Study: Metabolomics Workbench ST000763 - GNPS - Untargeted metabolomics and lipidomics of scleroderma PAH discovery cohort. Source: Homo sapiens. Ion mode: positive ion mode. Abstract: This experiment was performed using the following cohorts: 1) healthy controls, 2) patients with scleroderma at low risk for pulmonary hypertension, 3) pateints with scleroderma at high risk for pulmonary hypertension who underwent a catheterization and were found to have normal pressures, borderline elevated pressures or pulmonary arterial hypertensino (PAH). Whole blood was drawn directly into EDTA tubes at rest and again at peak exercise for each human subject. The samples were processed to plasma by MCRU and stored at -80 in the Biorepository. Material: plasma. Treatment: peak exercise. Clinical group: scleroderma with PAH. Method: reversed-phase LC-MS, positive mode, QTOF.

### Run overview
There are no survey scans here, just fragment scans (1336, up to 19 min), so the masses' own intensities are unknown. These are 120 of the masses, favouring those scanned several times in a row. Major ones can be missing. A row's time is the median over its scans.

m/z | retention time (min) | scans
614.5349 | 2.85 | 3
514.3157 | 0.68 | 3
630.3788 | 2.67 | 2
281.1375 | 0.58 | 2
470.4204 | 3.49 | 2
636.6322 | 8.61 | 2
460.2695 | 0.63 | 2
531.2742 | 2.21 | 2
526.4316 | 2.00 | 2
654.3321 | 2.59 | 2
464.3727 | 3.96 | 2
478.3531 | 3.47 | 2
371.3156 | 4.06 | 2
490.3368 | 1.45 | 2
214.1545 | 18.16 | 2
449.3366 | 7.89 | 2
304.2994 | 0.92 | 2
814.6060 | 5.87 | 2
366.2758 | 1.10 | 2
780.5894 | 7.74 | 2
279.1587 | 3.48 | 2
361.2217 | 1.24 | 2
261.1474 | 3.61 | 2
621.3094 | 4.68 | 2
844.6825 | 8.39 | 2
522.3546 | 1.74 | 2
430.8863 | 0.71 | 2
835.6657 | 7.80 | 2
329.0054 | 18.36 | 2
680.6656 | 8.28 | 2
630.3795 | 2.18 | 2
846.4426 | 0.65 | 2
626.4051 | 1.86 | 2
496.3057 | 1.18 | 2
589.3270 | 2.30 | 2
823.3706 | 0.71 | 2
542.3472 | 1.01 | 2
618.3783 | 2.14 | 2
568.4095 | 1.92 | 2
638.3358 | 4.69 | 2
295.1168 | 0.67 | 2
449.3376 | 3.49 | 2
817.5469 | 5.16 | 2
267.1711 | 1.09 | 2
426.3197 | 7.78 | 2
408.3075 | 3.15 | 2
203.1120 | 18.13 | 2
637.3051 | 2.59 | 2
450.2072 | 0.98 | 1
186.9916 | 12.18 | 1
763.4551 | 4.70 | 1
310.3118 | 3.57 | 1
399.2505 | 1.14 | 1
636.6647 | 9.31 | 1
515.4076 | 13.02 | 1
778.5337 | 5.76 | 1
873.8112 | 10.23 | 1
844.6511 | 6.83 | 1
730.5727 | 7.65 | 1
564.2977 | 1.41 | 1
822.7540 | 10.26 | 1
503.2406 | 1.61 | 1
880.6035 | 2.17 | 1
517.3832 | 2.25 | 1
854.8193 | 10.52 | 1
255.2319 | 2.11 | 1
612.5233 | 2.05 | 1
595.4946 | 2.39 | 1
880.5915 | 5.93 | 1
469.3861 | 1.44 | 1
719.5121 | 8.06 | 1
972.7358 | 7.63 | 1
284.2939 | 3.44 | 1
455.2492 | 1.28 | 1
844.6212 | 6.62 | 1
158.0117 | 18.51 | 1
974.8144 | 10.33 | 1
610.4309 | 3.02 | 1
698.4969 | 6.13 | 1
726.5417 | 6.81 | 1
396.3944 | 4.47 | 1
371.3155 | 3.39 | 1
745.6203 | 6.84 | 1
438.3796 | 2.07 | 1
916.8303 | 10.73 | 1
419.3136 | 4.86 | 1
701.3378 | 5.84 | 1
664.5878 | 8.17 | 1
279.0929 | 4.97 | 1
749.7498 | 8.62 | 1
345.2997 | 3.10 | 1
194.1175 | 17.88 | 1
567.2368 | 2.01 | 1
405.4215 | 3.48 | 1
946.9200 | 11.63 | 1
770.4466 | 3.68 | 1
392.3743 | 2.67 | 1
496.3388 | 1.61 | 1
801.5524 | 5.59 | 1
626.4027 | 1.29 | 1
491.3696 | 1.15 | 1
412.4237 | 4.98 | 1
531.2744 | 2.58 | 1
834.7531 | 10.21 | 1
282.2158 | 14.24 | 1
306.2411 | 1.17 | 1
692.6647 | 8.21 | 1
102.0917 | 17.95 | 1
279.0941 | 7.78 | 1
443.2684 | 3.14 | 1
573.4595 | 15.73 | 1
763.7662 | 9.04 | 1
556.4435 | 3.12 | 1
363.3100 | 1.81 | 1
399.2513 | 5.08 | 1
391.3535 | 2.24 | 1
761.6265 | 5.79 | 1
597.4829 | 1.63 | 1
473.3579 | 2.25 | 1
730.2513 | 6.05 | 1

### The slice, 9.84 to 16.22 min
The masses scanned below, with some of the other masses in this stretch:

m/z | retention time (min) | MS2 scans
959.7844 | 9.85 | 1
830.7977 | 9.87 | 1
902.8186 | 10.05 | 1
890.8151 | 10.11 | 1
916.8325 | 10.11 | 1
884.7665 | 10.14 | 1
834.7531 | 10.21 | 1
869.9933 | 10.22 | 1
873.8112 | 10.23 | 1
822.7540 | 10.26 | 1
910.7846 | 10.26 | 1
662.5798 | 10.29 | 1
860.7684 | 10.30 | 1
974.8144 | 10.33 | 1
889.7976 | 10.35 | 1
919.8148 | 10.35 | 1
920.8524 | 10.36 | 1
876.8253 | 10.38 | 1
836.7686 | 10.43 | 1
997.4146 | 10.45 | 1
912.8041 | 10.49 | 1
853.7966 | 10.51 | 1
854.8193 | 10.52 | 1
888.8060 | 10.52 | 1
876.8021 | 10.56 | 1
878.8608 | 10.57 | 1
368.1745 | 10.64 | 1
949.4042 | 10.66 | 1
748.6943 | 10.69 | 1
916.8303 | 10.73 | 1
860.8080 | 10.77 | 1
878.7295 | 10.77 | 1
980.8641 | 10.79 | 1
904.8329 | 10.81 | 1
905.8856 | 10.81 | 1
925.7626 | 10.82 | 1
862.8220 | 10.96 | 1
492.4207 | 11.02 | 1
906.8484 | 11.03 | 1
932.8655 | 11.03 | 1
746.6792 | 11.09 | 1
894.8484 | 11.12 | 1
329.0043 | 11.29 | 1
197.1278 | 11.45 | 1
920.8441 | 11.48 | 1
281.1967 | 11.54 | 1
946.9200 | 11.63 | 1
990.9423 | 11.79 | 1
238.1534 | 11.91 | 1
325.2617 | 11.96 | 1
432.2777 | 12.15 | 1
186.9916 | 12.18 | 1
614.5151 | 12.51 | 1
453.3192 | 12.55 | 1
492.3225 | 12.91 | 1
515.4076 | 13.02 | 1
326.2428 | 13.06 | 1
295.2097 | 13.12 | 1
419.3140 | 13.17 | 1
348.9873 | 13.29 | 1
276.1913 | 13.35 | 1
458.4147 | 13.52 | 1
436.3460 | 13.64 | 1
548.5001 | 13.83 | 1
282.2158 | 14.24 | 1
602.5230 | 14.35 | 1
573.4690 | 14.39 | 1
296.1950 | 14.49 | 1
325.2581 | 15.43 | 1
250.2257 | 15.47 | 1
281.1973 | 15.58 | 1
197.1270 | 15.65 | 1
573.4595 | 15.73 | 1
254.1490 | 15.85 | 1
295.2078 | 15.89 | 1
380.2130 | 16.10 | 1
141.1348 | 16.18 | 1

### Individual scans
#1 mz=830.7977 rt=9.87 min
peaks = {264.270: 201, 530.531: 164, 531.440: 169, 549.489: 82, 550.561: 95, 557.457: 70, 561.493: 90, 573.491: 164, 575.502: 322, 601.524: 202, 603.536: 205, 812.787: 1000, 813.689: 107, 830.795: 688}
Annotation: C54H104NO4+; most likely C54H103NO4 as [M+H]+. No structure assigned. Confidence 0.73.
Annotated peaks: 264.270 C18H34N+; 530.531 C36H68NO+; 549.489 C35H65O4+; 550.561 C36H72NO2+; 575.502 C37H67O4+; 603.536 C39H71O4+; 812.787 C54H102NO3+ loss of H2O; 830.795 precursor
Structure candidates for C54H103NO4 [M+H]+, most likely first: 15% CCCCCCCCC=CCCCCCCCC(=O)OCC(NC(=O)CCCCCCCCCCCCCCCCC)C(O)C=CCCCCCCCCCCCCC (in silico); 85% none of these

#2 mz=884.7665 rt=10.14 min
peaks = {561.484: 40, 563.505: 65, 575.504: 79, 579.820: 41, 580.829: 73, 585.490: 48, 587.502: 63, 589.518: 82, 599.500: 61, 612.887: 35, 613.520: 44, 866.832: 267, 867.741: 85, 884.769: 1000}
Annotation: [M+NH4]+ of TG 53:5, C56H98O6 (rule-based lipid annotation).
Annotated peaks: 561.484 C36H65O4+; 563.505 C36H67O4+; 575.504 C37H67O4+; 585.490 C38H65O4+; 587.502 C38H67O4+; 589.518 C38H69O4+; 599.500 C39H67O4+; 613.520 C40H69O4+; 867.741 C56H99O6+ loss of NH3; 884.769 precursor

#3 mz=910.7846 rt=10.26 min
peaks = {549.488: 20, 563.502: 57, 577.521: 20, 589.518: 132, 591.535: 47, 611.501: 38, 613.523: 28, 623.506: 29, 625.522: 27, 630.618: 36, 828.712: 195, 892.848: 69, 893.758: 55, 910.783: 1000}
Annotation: Composition C58H104NO6+; not identified further. Confidence 0.99. Likely class: Glycerolipids.
Annotated peaks: 549.488 C35H65O4+; 563.502 C36H67O4+; 577.521 C37H69O4+; 589.518 C38H69O4+; 591.535 C38H71O4+; 611.501 C40H67O4+; 613.523 C40H69O4+; 623.506 C41H67O4+; 625.522 C41H69O4+; 630.618 C42H80NO2+; 828.712 C52H94NO6+ loss of C6H10; 893.758 C58H101O6+ loss of NH3; 910.783 precursor

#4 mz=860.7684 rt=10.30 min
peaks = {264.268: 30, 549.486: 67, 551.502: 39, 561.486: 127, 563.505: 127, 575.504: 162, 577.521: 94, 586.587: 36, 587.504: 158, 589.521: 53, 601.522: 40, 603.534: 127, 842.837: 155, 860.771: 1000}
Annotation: Level 3: TG 51:3 | C54H98O6 | [M+NH4]+.
Annotated peaks: 264.268 C18H34N+; 549.486 C35H65O4+; 551.502 C35H67O4+; 561.486 C36H65O4+; 563.505 C36H67O4+; 575.504 C37H67O4+; 577.521 C37H69O4+; 587.504 C38H67O4+; 589.521 C38H69O4+; 601.522 C39H69O4+; 603.534 C39H71O4+; 860.771 precursor

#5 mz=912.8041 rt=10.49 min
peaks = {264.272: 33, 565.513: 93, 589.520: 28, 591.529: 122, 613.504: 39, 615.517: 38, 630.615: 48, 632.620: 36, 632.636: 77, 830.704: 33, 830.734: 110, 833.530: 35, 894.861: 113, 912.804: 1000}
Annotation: Ion formula probably C58H106NO6+.

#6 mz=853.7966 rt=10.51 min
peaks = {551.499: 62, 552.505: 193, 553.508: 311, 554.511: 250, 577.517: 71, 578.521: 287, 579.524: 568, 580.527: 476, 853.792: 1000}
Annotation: Formula: undetermined. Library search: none. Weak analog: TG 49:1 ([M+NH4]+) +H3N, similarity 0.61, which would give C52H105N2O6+.

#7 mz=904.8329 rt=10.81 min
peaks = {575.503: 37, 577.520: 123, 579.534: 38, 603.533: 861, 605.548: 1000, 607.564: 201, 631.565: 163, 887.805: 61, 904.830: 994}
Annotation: [M+NH4]+ of TG 54:2, C57H106O6 (rule-based lipid annotation). Only the total of carbons and double bonds is known.
Annotated peaks: 577.520 C37H69O4+; 603.533 C39H71O4+; 605.548 C39H73O4+; 607.564 C39H75O4+; 631.565 C41H75O4+; 887.805 C57H107O6+ loss of NH3; 904.830 precursor

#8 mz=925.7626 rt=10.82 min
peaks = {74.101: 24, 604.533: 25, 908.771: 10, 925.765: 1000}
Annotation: Comes out with scan 7, and together they fit one molecule, C57H106O6, as [M+NH4]+ there and [M+K]+ here. So this ion is probably C57H106KO6+.

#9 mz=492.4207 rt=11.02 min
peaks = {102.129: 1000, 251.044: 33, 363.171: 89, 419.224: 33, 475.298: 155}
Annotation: By mass alone: 102.129 C6H16N+. Candidate ion formulas, none certain: C34H54NO+ 0.17. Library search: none.

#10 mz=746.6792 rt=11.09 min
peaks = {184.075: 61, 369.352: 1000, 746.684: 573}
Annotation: cholesteryl ester; CE 24:4; C51H84O2; [M+NH4]+.
Annotated peaks: 369.352 C27H45+; 746.684 precursor

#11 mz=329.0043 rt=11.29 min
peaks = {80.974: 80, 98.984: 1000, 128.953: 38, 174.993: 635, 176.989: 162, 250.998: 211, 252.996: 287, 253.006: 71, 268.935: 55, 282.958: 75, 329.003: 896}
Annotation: Candidate ion formulas, none certain: C6H11N4O8P2+ 0.13. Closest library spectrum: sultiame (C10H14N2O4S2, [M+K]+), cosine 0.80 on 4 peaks; too weak to name it.

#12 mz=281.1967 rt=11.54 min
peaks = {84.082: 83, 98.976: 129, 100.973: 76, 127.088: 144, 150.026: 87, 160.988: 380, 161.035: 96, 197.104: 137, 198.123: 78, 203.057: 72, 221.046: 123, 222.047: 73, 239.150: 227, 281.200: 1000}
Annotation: Losses from the precursor: C3H6 to 239.150. By mass alone: 84.082 C5H10N+. Often a marker: 84.082 (lysine or pipecolate immonium); isomers are possible. Formula: undetermined. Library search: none.

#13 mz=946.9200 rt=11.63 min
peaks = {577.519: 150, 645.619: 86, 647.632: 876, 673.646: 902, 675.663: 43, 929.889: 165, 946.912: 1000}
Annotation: Level 3: C61H116O5 | [M+NH4]+ | TG O-58:2 or isomer. Compound class: ether triacylglycerol.
Annotated peaks: 577.519 C37H69O4+; 673.646 C45H85O3+; 946.912 precursor

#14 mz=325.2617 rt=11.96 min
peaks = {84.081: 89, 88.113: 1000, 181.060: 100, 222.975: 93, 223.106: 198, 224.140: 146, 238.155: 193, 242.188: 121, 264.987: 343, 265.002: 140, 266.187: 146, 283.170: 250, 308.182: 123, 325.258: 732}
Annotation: Losses from the precursor: C3H9N to 266.187. By mass alone: 88.113 C5H14N+, 84.081 C5H10N+. Formula: undetermined. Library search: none.

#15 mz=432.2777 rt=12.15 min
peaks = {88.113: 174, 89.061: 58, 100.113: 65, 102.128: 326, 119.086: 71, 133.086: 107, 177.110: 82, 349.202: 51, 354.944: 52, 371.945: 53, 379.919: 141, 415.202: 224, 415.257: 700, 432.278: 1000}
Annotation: Ion formula probably C18H42NO10+. The call may need more than this one scan. Confidence 0.70.
Annotated peaks: 89.061 C4H9O2+; 119.086 C9H11+; 133.086 C6H13O3+; 415.257 C18H39O10+ loss of NH3; 432.278 precursor

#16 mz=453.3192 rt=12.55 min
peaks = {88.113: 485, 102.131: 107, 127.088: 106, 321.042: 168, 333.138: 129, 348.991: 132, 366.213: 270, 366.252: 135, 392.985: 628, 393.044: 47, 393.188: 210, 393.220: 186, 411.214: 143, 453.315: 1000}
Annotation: By mass alone: 127.088 C6H11N2O+, 88.113 C5H14N+. Formula: undetermined. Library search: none.

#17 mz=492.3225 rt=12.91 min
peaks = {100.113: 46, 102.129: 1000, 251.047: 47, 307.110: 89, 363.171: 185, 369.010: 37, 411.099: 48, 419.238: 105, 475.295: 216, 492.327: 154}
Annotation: Losses from the precursor: NH3 to 475.295. Candidate ion formulas, none certain: C30H42N3O3+ 0.63; C28H47NO4P+ 0.20. Under C30H42N3O3+: fragments: 475.295 C30H39N2O3+, 363.171 C22H23N2O3+, 307.110 C18H15N2O3+, 102.129 C6H16N+, 100.113 C6H14N+. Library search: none.

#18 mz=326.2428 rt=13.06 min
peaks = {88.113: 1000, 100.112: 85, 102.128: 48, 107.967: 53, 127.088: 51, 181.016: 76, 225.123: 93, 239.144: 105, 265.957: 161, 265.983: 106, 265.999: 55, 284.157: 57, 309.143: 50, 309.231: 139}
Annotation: Candidate ion formulas, none certain: C17H32N3O3+ 0.67. The first would be C17H31N3O3 as [M+H]+. Under C17H32N3O3+: assigned ions: 225.123 C11H17N2O3+, 127.088 C6H11N2O+, 102.128 C6H16N+, 100.112 C6H14N+, 88.113 C5H14N+. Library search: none.

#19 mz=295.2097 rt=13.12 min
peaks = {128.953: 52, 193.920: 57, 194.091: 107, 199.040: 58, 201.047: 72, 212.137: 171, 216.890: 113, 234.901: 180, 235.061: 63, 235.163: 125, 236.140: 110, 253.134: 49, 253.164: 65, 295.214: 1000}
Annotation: Losses from the precursor: C3H6 to 253.164. Formula: undetermined. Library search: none.

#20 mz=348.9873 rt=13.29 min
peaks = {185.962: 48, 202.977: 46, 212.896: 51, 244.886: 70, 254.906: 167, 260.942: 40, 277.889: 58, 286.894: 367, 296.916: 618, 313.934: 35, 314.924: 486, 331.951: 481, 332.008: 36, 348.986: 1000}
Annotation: Reads as inorganic or metal-containing ion. Confidence 0.80.

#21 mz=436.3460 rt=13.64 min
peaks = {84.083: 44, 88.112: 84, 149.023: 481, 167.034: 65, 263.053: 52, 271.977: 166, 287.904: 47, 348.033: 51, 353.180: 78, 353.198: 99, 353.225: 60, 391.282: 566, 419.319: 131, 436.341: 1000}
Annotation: C26H46NO4+; most likely C26H42O4 as [M+NH4]+. No structure assigned. Confidence 0.88. Likely class: Benzene and substituted derivatives. This scan alone may not settle the call.
Annotated peaks: 149.023 C8H5O3+; 167.034 C8H7O4+; 391.282 C24H39O4+ loss of C2H7N; 419.319 C26H43O4+ loss of NH3; 436.341 precursor

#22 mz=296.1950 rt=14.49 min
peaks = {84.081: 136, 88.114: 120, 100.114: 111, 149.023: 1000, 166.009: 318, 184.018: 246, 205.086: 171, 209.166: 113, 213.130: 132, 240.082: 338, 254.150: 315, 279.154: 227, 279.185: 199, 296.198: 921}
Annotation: Losses from the precursor: C3H6 to 254.150. By mass alone: 84.081 C5H10N+. Formula: undetermined. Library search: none.

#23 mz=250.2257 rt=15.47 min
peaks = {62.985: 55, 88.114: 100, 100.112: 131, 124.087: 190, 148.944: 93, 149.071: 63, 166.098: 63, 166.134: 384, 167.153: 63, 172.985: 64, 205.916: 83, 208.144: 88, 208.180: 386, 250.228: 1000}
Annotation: Losses from the precursor: C3H6 to 208.180. By mass alone: 100.112 C6H14N+. Formula: undetermined. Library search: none.

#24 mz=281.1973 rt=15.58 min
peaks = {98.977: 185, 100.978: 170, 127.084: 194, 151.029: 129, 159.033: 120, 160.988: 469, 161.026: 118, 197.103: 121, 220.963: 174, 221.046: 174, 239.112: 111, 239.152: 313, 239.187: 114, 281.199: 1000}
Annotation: Losses from the precursor: C2H2O to 239.187, C3H6 to 239.152. Formula: undetermined. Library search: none.

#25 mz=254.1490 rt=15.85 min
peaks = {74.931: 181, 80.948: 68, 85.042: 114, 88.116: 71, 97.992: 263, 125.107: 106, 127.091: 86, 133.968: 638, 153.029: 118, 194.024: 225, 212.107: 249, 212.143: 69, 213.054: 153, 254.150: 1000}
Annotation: Losses from the precursor: C5H7NO3 to 125.107. Formula: undetermined. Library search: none.

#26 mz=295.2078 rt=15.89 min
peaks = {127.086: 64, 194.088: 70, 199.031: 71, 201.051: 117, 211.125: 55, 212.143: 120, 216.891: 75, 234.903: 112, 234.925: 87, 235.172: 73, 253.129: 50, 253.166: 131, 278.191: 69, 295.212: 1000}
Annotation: Formula: undetermined. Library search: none.

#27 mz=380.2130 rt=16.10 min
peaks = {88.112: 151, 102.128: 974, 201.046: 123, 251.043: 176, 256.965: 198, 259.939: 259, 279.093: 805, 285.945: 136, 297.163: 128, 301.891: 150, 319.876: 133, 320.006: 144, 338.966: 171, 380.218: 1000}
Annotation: By mass alone: 102.128 C6H16N+, 88.112 C5H14N+. Formula: undetermined. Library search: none.

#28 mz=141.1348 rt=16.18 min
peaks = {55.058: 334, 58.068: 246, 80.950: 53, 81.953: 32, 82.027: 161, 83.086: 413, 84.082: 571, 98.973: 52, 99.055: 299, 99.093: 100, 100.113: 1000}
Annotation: Formula: undetermined. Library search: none.

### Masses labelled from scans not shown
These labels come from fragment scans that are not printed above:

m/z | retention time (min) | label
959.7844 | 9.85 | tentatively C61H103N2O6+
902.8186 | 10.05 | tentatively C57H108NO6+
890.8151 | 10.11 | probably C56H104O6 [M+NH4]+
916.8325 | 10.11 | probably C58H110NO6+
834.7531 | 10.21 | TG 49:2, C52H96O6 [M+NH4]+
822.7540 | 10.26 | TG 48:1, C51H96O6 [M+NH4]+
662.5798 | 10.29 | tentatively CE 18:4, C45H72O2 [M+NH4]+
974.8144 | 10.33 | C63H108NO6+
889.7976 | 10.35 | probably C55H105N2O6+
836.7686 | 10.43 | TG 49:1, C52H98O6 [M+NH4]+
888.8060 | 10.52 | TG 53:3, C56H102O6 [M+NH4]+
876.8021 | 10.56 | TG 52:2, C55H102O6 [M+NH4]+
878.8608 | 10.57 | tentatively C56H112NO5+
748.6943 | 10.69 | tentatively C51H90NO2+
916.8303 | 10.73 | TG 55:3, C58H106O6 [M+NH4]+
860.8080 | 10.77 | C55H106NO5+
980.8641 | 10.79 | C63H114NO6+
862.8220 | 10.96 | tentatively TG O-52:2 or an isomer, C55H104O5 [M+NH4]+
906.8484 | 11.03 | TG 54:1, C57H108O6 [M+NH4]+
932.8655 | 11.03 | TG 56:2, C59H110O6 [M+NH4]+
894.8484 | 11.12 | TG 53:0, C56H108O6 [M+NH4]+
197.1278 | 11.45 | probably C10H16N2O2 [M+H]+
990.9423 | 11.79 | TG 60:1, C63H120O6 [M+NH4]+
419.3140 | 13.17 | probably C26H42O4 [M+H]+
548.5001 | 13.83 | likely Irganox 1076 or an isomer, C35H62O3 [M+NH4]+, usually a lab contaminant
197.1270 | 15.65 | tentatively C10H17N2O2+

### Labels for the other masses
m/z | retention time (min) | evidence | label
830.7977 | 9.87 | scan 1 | probably C54H103NO4 [M+H]+
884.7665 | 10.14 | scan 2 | TG 53:5, C56H98O6 [M+NH4]+
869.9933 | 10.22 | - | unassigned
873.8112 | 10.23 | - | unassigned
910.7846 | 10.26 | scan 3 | C58H104NO6+
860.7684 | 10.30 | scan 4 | TG 51:3, C54H98O6 [M+NH4]+
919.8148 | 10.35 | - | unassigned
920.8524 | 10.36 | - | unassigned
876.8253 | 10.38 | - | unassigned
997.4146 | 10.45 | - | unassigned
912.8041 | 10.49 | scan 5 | tentatively C58H106NO6+
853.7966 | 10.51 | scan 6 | unassigned
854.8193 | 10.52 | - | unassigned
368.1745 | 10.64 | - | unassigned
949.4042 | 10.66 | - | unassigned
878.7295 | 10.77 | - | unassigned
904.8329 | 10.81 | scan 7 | TG 54:2, C57H106O6 [M+NH4]+
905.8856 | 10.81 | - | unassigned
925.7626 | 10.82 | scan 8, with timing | probably [M+K]+ of the molecule that gives 904.8329 (TG 54:2)
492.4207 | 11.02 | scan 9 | unassigned
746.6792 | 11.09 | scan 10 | CE 24:4, C51H84O2 [M+NH4]+
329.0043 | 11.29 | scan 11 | unassigned
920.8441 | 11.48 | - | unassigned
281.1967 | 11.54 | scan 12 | unassigned
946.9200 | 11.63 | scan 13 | tentatively TG O-58:2 or an isomer, C61H116O5 [M+NH4]+
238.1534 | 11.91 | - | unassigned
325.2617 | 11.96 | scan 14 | unassigned
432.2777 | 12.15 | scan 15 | tentatively C18H42NO10+
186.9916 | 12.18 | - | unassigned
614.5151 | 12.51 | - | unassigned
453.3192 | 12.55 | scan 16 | unassigned
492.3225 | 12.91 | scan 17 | unassigned
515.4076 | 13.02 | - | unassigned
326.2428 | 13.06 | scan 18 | unassigned
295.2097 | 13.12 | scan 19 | unassigned
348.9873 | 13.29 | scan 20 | probably an inorganic or metal-containing ion
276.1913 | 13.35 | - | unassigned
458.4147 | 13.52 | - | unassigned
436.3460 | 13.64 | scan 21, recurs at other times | probably C26H42O4 [M+NH4]+ (perhaps background, or a peak's tail)
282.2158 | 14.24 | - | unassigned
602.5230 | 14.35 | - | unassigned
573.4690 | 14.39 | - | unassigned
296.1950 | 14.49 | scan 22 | unassigned
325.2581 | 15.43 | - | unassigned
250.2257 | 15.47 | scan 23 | unassigned
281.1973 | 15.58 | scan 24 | unassigned
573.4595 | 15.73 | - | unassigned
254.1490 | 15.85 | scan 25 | unassigned
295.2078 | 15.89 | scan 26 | unassigned
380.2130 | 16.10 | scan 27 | unassigned
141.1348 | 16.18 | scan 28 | unassigned

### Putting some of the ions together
- At 10.81 min, 2 masses probably come from one molecule, TG 54:2 (C57H106O6): 904.8329 [M+NH4]+ and 925.7626 [M+K]+.